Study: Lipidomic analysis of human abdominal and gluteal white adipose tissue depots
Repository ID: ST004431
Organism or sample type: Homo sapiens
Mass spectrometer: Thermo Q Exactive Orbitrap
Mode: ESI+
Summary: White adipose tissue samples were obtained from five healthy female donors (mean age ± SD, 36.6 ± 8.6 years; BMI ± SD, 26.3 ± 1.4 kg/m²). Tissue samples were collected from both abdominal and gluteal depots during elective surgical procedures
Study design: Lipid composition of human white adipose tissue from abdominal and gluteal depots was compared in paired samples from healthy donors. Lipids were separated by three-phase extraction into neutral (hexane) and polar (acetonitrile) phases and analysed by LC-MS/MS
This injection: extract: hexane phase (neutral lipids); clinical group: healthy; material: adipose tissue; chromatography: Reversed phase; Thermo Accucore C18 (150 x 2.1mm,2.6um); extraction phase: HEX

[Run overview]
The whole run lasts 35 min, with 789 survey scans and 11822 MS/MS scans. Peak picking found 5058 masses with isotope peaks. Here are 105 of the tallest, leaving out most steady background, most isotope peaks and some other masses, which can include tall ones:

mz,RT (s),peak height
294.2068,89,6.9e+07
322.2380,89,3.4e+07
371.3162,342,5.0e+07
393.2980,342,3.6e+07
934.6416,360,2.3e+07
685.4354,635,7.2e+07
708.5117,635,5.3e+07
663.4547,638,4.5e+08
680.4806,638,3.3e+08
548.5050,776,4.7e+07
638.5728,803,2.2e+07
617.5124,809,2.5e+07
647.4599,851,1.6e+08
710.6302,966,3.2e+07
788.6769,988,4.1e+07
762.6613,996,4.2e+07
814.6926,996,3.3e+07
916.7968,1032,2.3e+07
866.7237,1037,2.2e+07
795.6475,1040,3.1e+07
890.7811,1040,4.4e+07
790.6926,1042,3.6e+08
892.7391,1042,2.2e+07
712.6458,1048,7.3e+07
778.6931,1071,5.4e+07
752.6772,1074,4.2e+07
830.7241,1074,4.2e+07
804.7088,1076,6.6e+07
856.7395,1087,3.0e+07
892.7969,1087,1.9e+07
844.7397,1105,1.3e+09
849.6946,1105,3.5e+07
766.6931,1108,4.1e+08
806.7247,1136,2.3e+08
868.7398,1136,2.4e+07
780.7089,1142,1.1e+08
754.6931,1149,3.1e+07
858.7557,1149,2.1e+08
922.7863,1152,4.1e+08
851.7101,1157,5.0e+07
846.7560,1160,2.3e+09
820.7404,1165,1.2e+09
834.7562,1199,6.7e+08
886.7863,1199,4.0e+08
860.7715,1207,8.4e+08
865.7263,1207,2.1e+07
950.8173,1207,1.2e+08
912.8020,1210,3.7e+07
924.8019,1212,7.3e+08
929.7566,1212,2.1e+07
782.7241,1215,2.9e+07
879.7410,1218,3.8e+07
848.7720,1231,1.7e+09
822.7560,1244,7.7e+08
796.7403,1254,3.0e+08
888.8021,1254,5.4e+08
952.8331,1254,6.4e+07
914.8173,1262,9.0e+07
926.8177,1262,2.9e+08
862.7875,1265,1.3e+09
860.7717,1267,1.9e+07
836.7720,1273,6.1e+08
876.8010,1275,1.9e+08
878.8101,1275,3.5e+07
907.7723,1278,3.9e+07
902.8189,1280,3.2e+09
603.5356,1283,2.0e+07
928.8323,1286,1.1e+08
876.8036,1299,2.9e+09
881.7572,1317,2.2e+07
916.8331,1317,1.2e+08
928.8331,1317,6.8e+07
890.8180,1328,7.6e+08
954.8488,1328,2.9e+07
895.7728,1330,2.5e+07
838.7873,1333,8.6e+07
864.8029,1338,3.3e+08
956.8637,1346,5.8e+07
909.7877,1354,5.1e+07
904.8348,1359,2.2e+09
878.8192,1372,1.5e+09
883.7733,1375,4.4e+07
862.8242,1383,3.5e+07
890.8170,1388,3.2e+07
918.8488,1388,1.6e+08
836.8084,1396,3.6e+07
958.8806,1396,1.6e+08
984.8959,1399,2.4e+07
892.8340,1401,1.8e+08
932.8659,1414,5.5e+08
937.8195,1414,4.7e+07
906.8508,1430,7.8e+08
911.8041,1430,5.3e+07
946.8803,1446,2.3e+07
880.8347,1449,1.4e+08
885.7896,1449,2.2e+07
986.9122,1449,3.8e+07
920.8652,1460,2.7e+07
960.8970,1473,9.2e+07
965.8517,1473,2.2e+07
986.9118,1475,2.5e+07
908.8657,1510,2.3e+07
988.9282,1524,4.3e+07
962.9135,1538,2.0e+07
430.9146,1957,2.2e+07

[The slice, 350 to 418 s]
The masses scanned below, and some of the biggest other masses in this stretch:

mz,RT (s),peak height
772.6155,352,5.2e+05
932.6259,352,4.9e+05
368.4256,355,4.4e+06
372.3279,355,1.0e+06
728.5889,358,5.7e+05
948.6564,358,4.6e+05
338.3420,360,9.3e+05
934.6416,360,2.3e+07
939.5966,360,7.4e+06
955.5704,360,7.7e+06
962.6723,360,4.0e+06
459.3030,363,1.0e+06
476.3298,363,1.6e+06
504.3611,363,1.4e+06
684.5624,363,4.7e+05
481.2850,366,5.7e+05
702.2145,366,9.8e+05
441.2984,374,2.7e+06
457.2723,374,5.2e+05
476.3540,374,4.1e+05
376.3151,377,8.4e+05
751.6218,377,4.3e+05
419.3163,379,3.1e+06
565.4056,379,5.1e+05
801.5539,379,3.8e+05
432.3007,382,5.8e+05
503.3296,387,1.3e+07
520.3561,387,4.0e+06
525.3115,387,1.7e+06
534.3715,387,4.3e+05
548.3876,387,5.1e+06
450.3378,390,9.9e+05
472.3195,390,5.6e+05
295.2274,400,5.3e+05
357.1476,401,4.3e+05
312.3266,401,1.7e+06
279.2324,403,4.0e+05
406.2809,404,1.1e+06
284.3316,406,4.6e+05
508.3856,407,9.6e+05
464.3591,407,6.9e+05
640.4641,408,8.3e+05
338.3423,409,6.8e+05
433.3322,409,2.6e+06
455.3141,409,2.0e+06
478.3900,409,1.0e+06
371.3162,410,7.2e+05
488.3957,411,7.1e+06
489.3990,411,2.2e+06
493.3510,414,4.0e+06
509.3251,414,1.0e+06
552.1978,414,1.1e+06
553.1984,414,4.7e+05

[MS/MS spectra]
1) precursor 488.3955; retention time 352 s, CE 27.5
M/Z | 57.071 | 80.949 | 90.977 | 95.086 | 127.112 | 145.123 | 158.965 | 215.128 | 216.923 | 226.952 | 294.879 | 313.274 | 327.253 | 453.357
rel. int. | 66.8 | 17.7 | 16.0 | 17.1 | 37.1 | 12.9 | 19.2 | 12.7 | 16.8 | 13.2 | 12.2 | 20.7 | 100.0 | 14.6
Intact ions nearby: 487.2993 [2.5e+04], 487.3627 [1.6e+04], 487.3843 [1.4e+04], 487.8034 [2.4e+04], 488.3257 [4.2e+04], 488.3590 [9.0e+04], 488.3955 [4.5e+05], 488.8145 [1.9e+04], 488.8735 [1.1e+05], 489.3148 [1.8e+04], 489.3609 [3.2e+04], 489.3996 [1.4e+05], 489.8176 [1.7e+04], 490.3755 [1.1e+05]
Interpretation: Composition C27H54NO6+; not identified further.

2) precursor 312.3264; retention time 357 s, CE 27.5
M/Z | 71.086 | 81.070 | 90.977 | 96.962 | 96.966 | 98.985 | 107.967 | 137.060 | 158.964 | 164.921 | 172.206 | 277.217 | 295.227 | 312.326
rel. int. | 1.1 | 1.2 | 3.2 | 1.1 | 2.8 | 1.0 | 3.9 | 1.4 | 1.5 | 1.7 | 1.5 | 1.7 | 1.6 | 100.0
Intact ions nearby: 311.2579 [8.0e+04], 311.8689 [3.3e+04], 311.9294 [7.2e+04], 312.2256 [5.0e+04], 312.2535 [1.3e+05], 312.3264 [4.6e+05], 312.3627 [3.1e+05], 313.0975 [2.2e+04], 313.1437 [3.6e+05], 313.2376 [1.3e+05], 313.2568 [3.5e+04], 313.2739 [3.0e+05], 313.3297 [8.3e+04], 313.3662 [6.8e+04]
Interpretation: Best ion formula, uncertain: C20H42NO+. This spectrum alone may not be enough to confirm it. The spectrum may be mixed.

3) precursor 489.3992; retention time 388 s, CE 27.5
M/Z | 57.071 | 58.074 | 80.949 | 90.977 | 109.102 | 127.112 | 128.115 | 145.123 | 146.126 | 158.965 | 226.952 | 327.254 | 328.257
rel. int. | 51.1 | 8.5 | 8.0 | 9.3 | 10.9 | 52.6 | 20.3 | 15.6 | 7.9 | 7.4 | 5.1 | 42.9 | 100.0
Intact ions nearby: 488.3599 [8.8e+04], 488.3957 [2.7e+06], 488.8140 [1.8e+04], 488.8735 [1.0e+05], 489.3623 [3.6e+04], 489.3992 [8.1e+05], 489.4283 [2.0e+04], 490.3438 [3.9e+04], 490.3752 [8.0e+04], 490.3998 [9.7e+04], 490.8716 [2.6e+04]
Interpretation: Composition C27H54NO6+; not identified further. The selected precursor is its M+1 isotope peak. (p = 0.98)

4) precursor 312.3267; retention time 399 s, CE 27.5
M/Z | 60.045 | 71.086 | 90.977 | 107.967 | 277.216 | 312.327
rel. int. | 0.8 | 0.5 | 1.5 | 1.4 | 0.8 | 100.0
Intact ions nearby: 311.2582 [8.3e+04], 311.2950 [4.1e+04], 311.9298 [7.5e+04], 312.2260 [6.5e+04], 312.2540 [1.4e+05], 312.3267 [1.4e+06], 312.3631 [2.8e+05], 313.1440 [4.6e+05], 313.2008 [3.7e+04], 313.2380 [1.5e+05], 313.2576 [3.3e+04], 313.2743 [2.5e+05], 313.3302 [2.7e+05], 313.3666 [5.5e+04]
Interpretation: Best ion formula, uncertain: C20H42NO+. This spectrum alone may not be enough to confirm it.

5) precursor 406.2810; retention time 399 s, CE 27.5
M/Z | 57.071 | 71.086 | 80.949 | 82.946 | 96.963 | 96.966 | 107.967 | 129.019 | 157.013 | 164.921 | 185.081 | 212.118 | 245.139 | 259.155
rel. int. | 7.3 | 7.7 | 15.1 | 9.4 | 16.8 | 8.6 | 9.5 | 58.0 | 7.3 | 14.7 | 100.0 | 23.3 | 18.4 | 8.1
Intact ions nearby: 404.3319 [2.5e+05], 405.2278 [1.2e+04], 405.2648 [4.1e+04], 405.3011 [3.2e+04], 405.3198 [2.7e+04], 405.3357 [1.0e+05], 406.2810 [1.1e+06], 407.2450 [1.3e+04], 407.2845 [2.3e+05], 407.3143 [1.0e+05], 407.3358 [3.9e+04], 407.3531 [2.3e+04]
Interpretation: [M+NH4]+ of C20H36O7; a weak lead is CCCCCCOC(=O)C(O)(CC(=O)OCCCC)CC(=O)OCCCC or something close to it. (p = 0.52). Likely class: Carboxylic acids and derivatives.
Peak assignments: 57.071: C4H9+; 71.086: C5H11+; 129.019: C5H5O4+; 157.013: C6H5O5+; 185.081: C9H13O4+; 245.139: C12H21O5+; 259.155: C13H23O5+
Structure candidates for C20H36O7 [M+NH4]+, most likely first: CCCCCCOC(=O)C(O)(CC(=O)OCCCC)CC(=O)OCCCC (41%); CCCCCCOC(=O)CC(O)(CC(=O)OCCCC)C(=O)OCCCC (in silico) (7%); something else (52%)

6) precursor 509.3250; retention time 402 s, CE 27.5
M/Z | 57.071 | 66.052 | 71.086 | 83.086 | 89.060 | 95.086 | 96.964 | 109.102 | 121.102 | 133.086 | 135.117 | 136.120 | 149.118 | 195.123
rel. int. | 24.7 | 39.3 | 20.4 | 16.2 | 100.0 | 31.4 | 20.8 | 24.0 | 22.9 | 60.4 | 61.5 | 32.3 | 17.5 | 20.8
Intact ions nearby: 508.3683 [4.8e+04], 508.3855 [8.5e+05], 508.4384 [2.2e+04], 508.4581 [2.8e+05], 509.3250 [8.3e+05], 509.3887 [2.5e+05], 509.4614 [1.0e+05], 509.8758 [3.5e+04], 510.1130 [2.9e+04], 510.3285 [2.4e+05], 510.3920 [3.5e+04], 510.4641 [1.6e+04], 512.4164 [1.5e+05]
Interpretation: This mass peaks at the same time as that of scan 1, and the two masses fit one molecule, C27H50O6, as [M+NH4]+ there and [M+K]+ here. That would make the ion C27H50KO6+.
Peak assignments: 57.071: C4H9+; 71.086: C5H11+; 83.086: C6H11+; 95.086: C7H11+; 109.102: C8H13+; 195.123: C8H19O5+

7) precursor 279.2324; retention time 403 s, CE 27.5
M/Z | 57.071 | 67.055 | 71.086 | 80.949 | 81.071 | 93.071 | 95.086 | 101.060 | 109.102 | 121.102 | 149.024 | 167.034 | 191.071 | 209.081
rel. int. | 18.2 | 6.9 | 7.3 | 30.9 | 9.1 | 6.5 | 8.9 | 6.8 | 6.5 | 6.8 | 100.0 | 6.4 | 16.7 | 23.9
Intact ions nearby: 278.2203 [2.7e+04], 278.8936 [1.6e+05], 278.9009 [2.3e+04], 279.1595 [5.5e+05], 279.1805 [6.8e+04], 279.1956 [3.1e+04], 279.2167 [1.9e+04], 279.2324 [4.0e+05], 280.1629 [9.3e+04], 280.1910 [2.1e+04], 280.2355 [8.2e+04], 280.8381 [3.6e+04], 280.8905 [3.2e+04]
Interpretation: Composition C18H31O2+; not identified further. This ion alone may not settle the call. Some main peaks are unassigned, so the spectrum may be mixed. The spectrum may be mixed.

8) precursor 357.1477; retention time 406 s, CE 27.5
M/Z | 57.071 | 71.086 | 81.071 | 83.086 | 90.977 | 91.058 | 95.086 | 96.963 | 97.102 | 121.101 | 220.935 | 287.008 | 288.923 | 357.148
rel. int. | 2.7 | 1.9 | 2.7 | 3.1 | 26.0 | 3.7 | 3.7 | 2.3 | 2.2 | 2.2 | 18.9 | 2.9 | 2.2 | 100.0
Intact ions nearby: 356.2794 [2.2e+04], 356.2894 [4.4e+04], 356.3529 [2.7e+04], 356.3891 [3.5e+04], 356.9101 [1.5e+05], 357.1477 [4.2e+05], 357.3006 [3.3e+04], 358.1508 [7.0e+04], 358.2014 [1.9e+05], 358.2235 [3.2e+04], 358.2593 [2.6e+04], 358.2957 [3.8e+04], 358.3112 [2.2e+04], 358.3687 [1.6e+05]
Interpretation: Small ions: 97.102 C7H13+, 95.086 C7H11+, 83.086 C6H11+, 81.071 C6H9+, 71.086 C5H11+, 57.071 C4H9+. Formula: undetermined. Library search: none.

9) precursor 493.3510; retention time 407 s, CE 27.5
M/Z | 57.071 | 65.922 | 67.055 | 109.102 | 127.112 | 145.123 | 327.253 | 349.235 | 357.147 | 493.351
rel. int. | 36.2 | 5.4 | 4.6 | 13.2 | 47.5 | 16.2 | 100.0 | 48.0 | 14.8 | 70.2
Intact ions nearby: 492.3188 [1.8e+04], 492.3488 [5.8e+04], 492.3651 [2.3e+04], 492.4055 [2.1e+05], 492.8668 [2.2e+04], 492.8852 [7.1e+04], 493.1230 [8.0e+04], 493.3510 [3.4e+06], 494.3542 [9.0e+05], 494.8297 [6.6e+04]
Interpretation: This mass peaks at the same time as that of scan 1, and together they fit one molecule, C27H50O6, as [M+NH4]+ there and [M+Na]+ here. The ion is then C27H50NaO6+.
Peak assignments: 57.071: C4H9+; 67.055: C5H7+; 109.102: C8H13+; 127.112: C8H15O+; 145.123: C8H17O2+; 327.253: C19H35O4+; 493.351: C27H50NaO6+ precursor

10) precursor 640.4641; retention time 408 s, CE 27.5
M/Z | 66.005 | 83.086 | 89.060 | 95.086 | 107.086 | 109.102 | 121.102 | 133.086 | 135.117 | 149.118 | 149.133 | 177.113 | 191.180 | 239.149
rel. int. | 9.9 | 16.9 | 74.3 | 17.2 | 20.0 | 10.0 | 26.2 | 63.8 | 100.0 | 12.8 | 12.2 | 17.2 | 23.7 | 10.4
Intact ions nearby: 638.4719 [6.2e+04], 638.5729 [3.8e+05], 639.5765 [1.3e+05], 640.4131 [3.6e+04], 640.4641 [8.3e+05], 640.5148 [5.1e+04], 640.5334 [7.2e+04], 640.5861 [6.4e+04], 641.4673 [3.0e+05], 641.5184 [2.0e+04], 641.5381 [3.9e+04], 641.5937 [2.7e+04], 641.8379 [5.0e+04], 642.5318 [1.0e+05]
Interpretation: Best ion formula, uncertain: C32H66NO11+. This spectrum alone may not be enough to confirm it. (p = 0.79).
Peak assignments: 83.086: C6H11+; 89.060: C4H9O2+; 95.086: C7H11+; 107.086: C8H11+; 109.102: C8H13+; 133.086: C6H13O3+; 177.113: C8H17O4+; 191.180: C14H23+; 239.149: C10H23O6+

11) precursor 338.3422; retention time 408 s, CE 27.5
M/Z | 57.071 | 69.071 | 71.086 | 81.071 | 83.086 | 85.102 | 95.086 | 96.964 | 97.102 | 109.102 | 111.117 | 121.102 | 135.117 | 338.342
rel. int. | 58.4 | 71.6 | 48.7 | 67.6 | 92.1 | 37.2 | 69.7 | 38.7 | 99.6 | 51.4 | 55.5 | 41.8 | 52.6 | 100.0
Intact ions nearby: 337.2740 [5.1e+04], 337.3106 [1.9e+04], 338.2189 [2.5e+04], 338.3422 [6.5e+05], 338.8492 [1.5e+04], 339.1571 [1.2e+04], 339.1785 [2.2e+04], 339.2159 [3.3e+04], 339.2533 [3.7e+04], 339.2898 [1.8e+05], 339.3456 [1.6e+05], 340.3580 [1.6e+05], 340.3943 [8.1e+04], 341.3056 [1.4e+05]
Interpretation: Ion C22H44NO+, likely [M+H]+ of C22H43NO; structure open. (p = 0.94).
Peak assignments: 57.071: C4H9+; 69.071: C5H9+; 71.086: C5H11+; 81.071: C6H9+; 83.086: C6H11+; 85.102: C6H13+; 95.086: C7H11+; 97.102: C7H13+; 109.102: C8H13+; 111.117: C8H15+; 338.342: C22H44NO+ precursor

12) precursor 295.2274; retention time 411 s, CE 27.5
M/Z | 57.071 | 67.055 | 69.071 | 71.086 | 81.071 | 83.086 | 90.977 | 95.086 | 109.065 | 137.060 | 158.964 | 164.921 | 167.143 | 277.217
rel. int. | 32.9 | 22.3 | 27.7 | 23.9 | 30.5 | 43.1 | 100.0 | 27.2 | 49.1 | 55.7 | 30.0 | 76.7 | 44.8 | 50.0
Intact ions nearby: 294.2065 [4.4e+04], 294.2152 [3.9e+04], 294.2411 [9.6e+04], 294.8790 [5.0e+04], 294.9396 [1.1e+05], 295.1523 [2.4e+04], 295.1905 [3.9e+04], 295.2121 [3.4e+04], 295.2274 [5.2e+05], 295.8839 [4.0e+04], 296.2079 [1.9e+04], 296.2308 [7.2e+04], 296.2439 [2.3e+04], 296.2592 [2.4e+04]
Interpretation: Composition C18H31O3+; not identified further. (p = 0.99).
Peak assignments: 57.071: C4H9+; 67.055: C5H7+; 69.071: C5H9+; 71.086: C5H11+; 81.071: C6H9+; 83.086: C6H11+; 95.086: C7H11+; 109.065: C7H9O+; 137.060: C8H9O2+; 167.143: C11H19O+; 277.217: C18H29O2+ (loss of H2O)

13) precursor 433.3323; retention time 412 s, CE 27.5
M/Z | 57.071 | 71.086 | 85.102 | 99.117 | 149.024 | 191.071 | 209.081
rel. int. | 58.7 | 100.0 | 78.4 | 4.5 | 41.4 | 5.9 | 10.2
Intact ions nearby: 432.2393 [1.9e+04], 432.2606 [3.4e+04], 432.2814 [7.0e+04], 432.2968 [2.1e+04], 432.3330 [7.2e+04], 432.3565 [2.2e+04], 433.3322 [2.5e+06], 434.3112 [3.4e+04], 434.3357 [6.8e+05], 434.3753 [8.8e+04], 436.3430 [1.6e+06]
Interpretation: Ion C27H45O4+, likely [M+H]+ of C27H44O4; structure open. (p = 0.91).
Peak assignments: 57.071: C4H9+; 71.086: C5H11+; 85.102: C6H13+; 99.117: C7H15+; 149.024: C8H5O3+; 191.071: C11H11O3+; 209.081: C11H13O4+
Structure candidates for C27H44O4 [M+H]+, most likely first: CC(C)CCCCCCCOC(=O)c1ccccc1C(=O)OCCCCCCC(C)C (14%); 2-O-decyl 1-O-nonyl benzene-1,2-dicarboxylate, CCCCCCCCCCOC(=O)c1ccccc1C(=O)OCCCCCCCCC (9%); something else (77%)

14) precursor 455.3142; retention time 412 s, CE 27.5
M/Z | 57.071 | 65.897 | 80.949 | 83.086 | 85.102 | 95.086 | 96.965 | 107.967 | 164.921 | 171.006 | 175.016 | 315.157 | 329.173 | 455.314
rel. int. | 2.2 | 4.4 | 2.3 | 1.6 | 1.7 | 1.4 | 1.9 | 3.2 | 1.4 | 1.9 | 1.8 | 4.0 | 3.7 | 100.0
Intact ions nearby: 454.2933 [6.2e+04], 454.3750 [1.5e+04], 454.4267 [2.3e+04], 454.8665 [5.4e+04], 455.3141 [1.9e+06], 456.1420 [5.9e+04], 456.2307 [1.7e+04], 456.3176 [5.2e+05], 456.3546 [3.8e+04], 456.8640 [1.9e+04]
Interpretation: Elutes with scan 13, and the two masses fit one molecule, C27H44O4, as [M+H]+ there and [M+Na]+ here. That would make the ion C27H44NaO4+.

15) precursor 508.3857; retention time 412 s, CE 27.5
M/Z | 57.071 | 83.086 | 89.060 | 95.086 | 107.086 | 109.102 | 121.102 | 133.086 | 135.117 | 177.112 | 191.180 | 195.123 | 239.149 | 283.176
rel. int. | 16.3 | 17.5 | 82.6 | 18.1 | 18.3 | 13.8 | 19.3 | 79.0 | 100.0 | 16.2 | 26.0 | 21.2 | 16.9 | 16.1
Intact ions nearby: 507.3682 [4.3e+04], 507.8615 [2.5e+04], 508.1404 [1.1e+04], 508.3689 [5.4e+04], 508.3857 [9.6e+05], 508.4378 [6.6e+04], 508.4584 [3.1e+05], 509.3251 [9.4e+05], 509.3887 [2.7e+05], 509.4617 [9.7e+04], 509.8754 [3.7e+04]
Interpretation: Ion C26H54NO8+, likely [M+NH4]+ of C26H50O8; structure open. (p = 0.77).
Peak assignments: 57.071: C4H9+; 83.086: C6H11+; 89.060: C4H9O2+; 95.086: C7H11+; 107.086: C8H11+; 109.102: C8H13+; 133.086: C6H13O3+; 177.112: C8H17O4+; 191.180: C14H23+; 195.123: C8H19O5+; 239.149: C10H23O6+; 283.176: C12H27O7+

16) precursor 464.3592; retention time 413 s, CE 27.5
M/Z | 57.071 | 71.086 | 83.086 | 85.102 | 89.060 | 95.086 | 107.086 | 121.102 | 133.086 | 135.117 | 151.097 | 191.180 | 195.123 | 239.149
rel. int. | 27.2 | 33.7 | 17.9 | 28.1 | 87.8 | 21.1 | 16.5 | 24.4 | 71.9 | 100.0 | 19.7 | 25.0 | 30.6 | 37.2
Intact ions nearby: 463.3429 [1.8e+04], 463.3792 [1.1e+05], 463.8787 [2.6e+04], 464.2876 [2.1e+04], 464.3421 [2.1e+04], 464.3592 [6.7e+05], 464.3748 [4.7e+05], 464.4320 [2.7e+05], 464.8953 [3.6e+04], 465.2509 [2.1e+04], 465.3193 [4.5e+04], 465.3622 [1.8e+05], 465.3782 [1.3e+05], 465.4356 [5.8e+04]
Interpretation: Best ion formula, uncertain: C24H50NO7+. This spectrum alone may not be enough to confirm it. (p = 0.81) The spectrum may be mixed.
Peak assignments: 57.071: C4H9+; 71.086: C5H11+; 83.086: C6H11+; 85.102: C6H13+; 95.086: C7H11+; 107.086: C8H11+; 151.097: C6H15O4+; 191.180: C14H23+; 195.123: C8H19O5+; 239.149: C10H23O6+
Structure candidates for C24H46O7 [M+NH4]+, most likely first: Tetraethylene glycol di(2-ethylhexanoate), CCCCC(CC)C(=O)OCCOCCOCCOCCOC(=O)C(CC)CCCC (48%); 2-[2-[2-(2-octanoyloxyethoxy)ethoxy]ethoxy]ethyl octanoate, CCCCCCCC(=O)OCCOCCOCCOCCOC(=O)CCCCCCC (3%); something else (49%)

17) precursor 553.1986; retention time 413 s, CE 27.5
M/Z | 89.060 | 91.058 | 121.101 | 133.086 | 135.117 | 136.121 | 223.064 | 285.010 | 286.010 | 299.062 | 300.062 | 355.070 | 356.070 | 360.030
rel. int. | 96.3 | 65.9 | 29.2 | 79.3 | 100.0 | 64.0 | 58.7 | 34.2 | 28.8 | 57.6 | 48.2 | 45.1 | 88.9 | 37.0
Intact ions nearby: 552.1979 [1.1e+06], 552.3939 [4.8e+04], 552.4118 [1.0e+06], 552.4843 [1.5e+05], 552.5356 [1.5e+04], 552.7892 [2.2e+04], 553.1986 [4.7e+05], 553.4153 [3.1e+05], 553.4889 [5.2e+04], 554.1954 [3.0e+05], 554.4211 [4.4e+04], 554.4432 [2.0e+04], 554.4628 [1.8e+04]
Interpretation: Small ions: 133.086 C6H13O3+, 89.060 C4H9O2+. Formula: undetermined. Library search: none.

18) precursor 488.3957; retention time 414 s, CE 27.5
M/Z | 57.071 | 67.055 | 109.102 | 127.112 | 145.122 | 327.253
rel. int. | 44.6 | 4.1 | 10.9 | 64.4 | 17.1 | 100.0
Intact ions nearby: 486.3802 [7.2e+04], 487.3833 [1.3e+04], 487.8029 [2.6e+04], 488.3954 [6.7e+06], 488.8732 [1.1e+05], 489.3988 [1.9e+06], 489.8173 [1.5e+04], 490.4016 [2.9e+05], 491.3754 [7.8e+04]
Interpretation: Best ion formula, uncertain: C27H54NO6+.
Peak assignments: 57.071: C4H9+; 67.055: C5H7+; 109.102: C8H13+; 127.112: C8H15O+; 145.122: C8H17O2+

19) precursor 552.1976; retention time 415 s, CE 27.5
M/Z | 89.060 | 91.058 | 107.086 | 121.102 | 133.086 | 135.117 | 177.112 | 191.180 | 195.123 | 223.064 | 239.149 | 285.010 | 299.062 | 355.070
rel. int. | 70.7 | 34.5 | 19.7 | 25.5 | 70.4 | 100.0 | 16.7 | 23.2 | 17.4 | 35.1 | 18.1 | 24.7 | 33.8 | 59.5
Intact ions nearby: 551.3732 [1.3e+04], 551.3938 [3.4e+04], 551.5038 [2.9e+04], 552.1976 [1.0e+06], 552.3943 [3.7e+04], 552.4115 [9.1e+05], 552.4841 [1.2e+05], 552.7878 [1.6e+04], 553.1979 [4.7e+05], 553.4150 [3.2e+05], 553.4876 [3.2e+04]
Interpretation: Small ions: 133.086 C6H13O3+, 107.086 C8H11+, 89.060 C4H9O2+. Formula: undetermined. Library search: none. The spectrum may be mixed.

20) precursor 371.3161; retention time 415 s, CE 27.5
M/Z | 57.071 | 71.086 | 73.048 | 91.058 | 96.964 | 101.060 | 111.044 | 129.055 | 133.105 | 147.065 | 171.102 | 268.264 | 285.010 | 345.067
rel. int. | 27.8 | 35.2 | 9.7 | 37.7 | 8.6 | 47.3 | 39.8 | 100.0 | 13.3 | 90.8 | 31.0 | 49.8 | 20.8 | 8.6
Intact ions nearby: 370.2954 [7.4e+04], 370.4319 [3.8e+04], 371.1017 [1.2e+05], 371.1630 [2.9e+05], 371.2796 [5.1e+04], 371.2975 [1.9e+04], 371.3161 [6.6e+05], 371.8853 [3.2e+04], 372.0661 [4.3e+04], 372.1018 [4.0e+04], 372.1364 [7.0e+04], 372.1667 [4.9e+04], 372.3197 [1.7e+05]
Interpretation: Tentatively Di(2-ethylhexyl) adipate, CCCCC(CC)COC(=O)CCCCC(=O)OCC(CC)CCCC (C22H42O4, [M+H]+). (p = 0.68). Likely class: Fatty Acyls.
Peak assignments: 57.071: C4H9+; 71.086: C5H11+; 101.060: C5H9O2+; 111.044: C6H7O2+; 129.055: C6H9O3+; 147.065: C6H11O4+; 171.102: C9H15O3+
Structure candidates for C22H42O4 [M+H]+, most likely first: Di(2-ethylhexyl) adipate, CCCCC(CC)COC(=O)CCCCC(=O)OCC(CC)CCCC (68%); Dioctyl adipate, CCCCCCCCOC(=O)CCCCC(=O)OCCCCCCCC (8%); something else (24%)

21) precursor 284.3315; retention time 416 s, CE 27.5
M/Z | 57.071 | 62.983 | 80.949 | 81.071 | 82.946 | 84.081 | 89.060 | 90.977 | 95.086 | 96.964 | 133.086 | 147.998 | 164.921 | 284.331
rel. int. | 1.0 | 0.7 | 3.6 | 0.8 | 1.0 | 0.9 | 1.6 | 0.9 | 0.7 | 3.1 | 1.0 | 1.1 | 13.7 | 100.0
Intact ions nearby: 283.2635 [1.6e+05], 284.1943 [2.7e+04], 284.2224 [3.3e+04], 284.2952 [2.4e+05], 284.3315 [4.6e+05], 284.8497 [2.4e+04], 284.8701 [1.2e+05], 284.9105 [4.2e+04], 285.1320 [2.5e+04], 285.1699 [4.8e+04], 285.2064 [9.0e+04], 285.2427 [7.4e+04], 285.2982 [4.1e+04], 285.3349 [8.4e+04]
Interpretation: Best ion formula, uncertain: C19H42N+. This spectrum alone may not be enough to confirm it.

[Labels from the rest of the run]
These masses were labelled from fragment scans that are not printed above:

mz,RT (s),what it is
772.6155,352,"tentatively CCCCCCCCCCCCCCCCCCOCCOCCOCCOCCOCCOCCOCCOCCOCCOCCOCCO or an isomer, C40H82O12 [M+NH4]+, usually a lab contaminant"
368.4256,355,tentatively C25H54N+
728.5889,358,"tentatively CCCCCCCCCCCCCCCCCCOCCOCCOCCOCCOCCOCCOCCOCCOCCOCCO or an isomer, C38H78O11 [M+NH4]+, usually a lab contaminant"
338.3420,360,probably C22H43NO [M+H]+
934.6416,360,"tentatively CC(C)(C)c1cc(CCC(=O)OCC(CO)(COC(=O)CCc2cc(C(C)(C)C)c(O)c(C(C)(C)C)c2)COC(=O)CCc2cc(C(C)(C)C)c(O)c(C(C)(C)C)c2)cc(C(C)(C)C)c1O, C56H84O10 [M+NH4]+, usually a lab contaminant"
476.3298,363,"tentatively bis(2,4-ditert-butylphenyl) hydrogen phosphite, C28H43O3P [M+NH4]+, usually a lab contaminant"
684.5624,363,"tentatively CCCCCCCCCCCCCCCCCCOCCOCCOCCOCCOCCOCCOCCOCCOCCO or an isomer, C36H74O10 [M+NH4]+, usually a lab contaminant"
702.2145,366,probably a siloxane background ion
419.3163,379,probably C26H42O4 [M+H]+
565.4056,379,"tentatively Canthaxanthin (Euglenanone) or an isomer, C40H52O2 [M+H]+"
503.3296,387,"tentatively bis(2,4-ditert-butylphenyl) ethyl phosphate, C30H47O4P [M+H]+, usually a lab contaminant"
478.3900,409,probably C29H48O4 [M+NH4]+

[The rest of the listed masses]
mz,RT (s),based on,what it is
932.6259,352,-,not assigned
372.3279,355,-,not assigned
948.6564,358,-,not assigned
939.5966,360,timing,"probably [M+Na]+ of the molecule that gives 934.6416 (C56H84O10), usually a lab contaminant"
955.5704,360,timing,"probably [M+K]+ of the molecule that gives 934.6416 (C56H84O10), usually a lab contaminant"
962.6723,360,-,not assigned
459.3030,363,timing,"probably [M+H]+ of the molecule that gives 476.3298 (C28H43O3P), usually a lab contaminant"
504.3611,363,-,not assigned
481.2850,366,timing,"probably [M+Na]+ of the molecule that gives 476.3298 (C28H43O3P), usually a lab contaminant"
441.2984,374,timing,probably [M+Na]+ of the molecule that gives 419.3163 (C26H42O4)
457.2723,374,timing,probably [M+K]+ of the molecule that gives 419.3163 (C26H42O4)
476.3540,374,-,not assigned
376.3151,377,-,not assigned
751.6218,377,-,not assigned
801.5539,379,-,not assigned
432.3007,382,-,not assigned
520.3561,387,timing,"probably [M+NH4]+ of the molecule that gives 503.3296 (tentatively bis(2,4-ditert-butylphenyl) ethyl phosphate), usually a lab contaminant"
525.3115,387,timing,"probably [M+Na]+ of the molecule that gives 503.3296 (tentatively bis(2,4-ditert-butylphenyl) ethyl phosphate), usually a lab contaminant"
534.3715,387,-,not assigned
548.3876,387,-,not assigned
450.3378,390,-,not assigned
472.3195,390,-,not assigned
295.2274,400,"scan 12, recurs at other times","C18H31O3+ (perhaps background, or a peak's tail)"
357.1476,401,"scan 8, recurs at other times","not assigned (perhaps background, or a peak's tail)"
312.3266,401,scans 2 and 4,tentatively C20H42NO+ (the spectrum may be mixed)
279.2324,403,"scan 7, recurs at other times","probably C18H31O2+ (the spectrum may be mixed) (perhaps background, or a peak's tail)"
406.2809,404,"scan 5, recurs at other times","tentatively CCCCCCOC(=O)C(O)(CC(=O)OCCCC)CC(=O)OCCCC or an isomer, C20H36O7 [M+NH4]+, usually a lab contaminant (perhaps background, or a peak's tail)"
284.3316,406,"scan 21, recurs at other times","tentatively C19H42N+ (perhaps background, or a peak's tail)"
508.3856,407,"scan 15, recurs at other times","probably C26H50O8 [M+NH4]+ (perhaps background, or a peak's tail)"
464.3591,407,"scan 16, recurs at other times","tentatively C24H50NO7+ (the spectrum may be mixed) (perhaps background, or a peak's tail)"
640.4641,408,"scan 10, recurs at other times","tentatively C32H66NO11+ (perhaps background, or a peak's tail)"
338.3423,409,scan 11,probably C22H43NO [M+H]+
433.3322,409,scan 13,probably C27H44O4 [M+H]+
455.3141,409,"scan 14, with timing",probably [M+Na]+ of the molecule that gives 433.3322 (C27H44O4)
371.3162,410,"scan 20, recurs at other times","tentatively Di(2-ethylhexyl) adipate, C22H42O4 [M+H]+, usually a lab contaminant (perhaps background, or a peak's tail)"
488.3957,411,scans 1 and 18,"probably C27H54NO6+, which with 493.3510 and 509.3251 fits [M+NH4]+ of C27H50O6"
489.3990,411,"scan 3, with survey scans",probably an isotope peak of 488.3957
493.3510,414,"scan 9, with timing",probably [M+Na]+ of the molecule that gives 488.3957 (C27H50O6)
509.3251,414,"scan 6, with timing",probably [M+K]+ of the molecule that gives 488.3957 (C27H50O6)
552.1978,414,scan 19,not assigned
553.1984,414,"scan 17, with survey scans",probably an isotope peak of 552.1978

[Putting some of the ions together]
- At 360 s, 3 masses probably come from one molecule, tentatively CC(C)(C)c1cc(CCC(=O)OCC(CO)(COC(=O)CCc2cc(C(C)(C)C)c(O)c(C(C)(C)C)c2)COC(=O)CCc2cc(C(C)(C)C)c(O)c(C(C)(C)C)c2)cc(C(C)(C)C)c1O (C56H84O10), usually a lab contaminant: 934.6416 [M+NH4]+, 939.5966 [M+Na]+ and 955.5704 [M+K]+.
- At 363 s, 3 masses probably come from one molecule, tentatively bis(2,4-ditert-butylphenyl) hydrogen phosphite (C28H43O3P), usually a lab contaminant: 476.3298 [M+NH4]+, 459.3030 [M+H]+ and 481.2850 [M+Na]+.
- At 379 s, 3 masses probably come from one molecule, C26H42O4: 419.3163 [M+H]+, 441.2984 [M+Na]+ and 457.2723 [M+K]+.
- At 387 s, 3 masses probably come from one molecule, tentatively bis(2,4-ditert-butylphenyl) ethyl phosphate (C30H47O4P), usually a lab contaminant: 503.3296 [M+H]+, 525.3115 [M+Na]+ and 520.3561 [M+NH4]+.
- At 409 s, 2 masses probably come from one molecule, C27H44O4: 433.3322 [M+H]+ and 455.3141 [M+Na]+.
- At 411 s, 3 masses probably come from one molecule, C27H50O6: 488.3957 [M+NH4]+, 493.3510 [M+Na]+ and 509.3251 [M+K]+.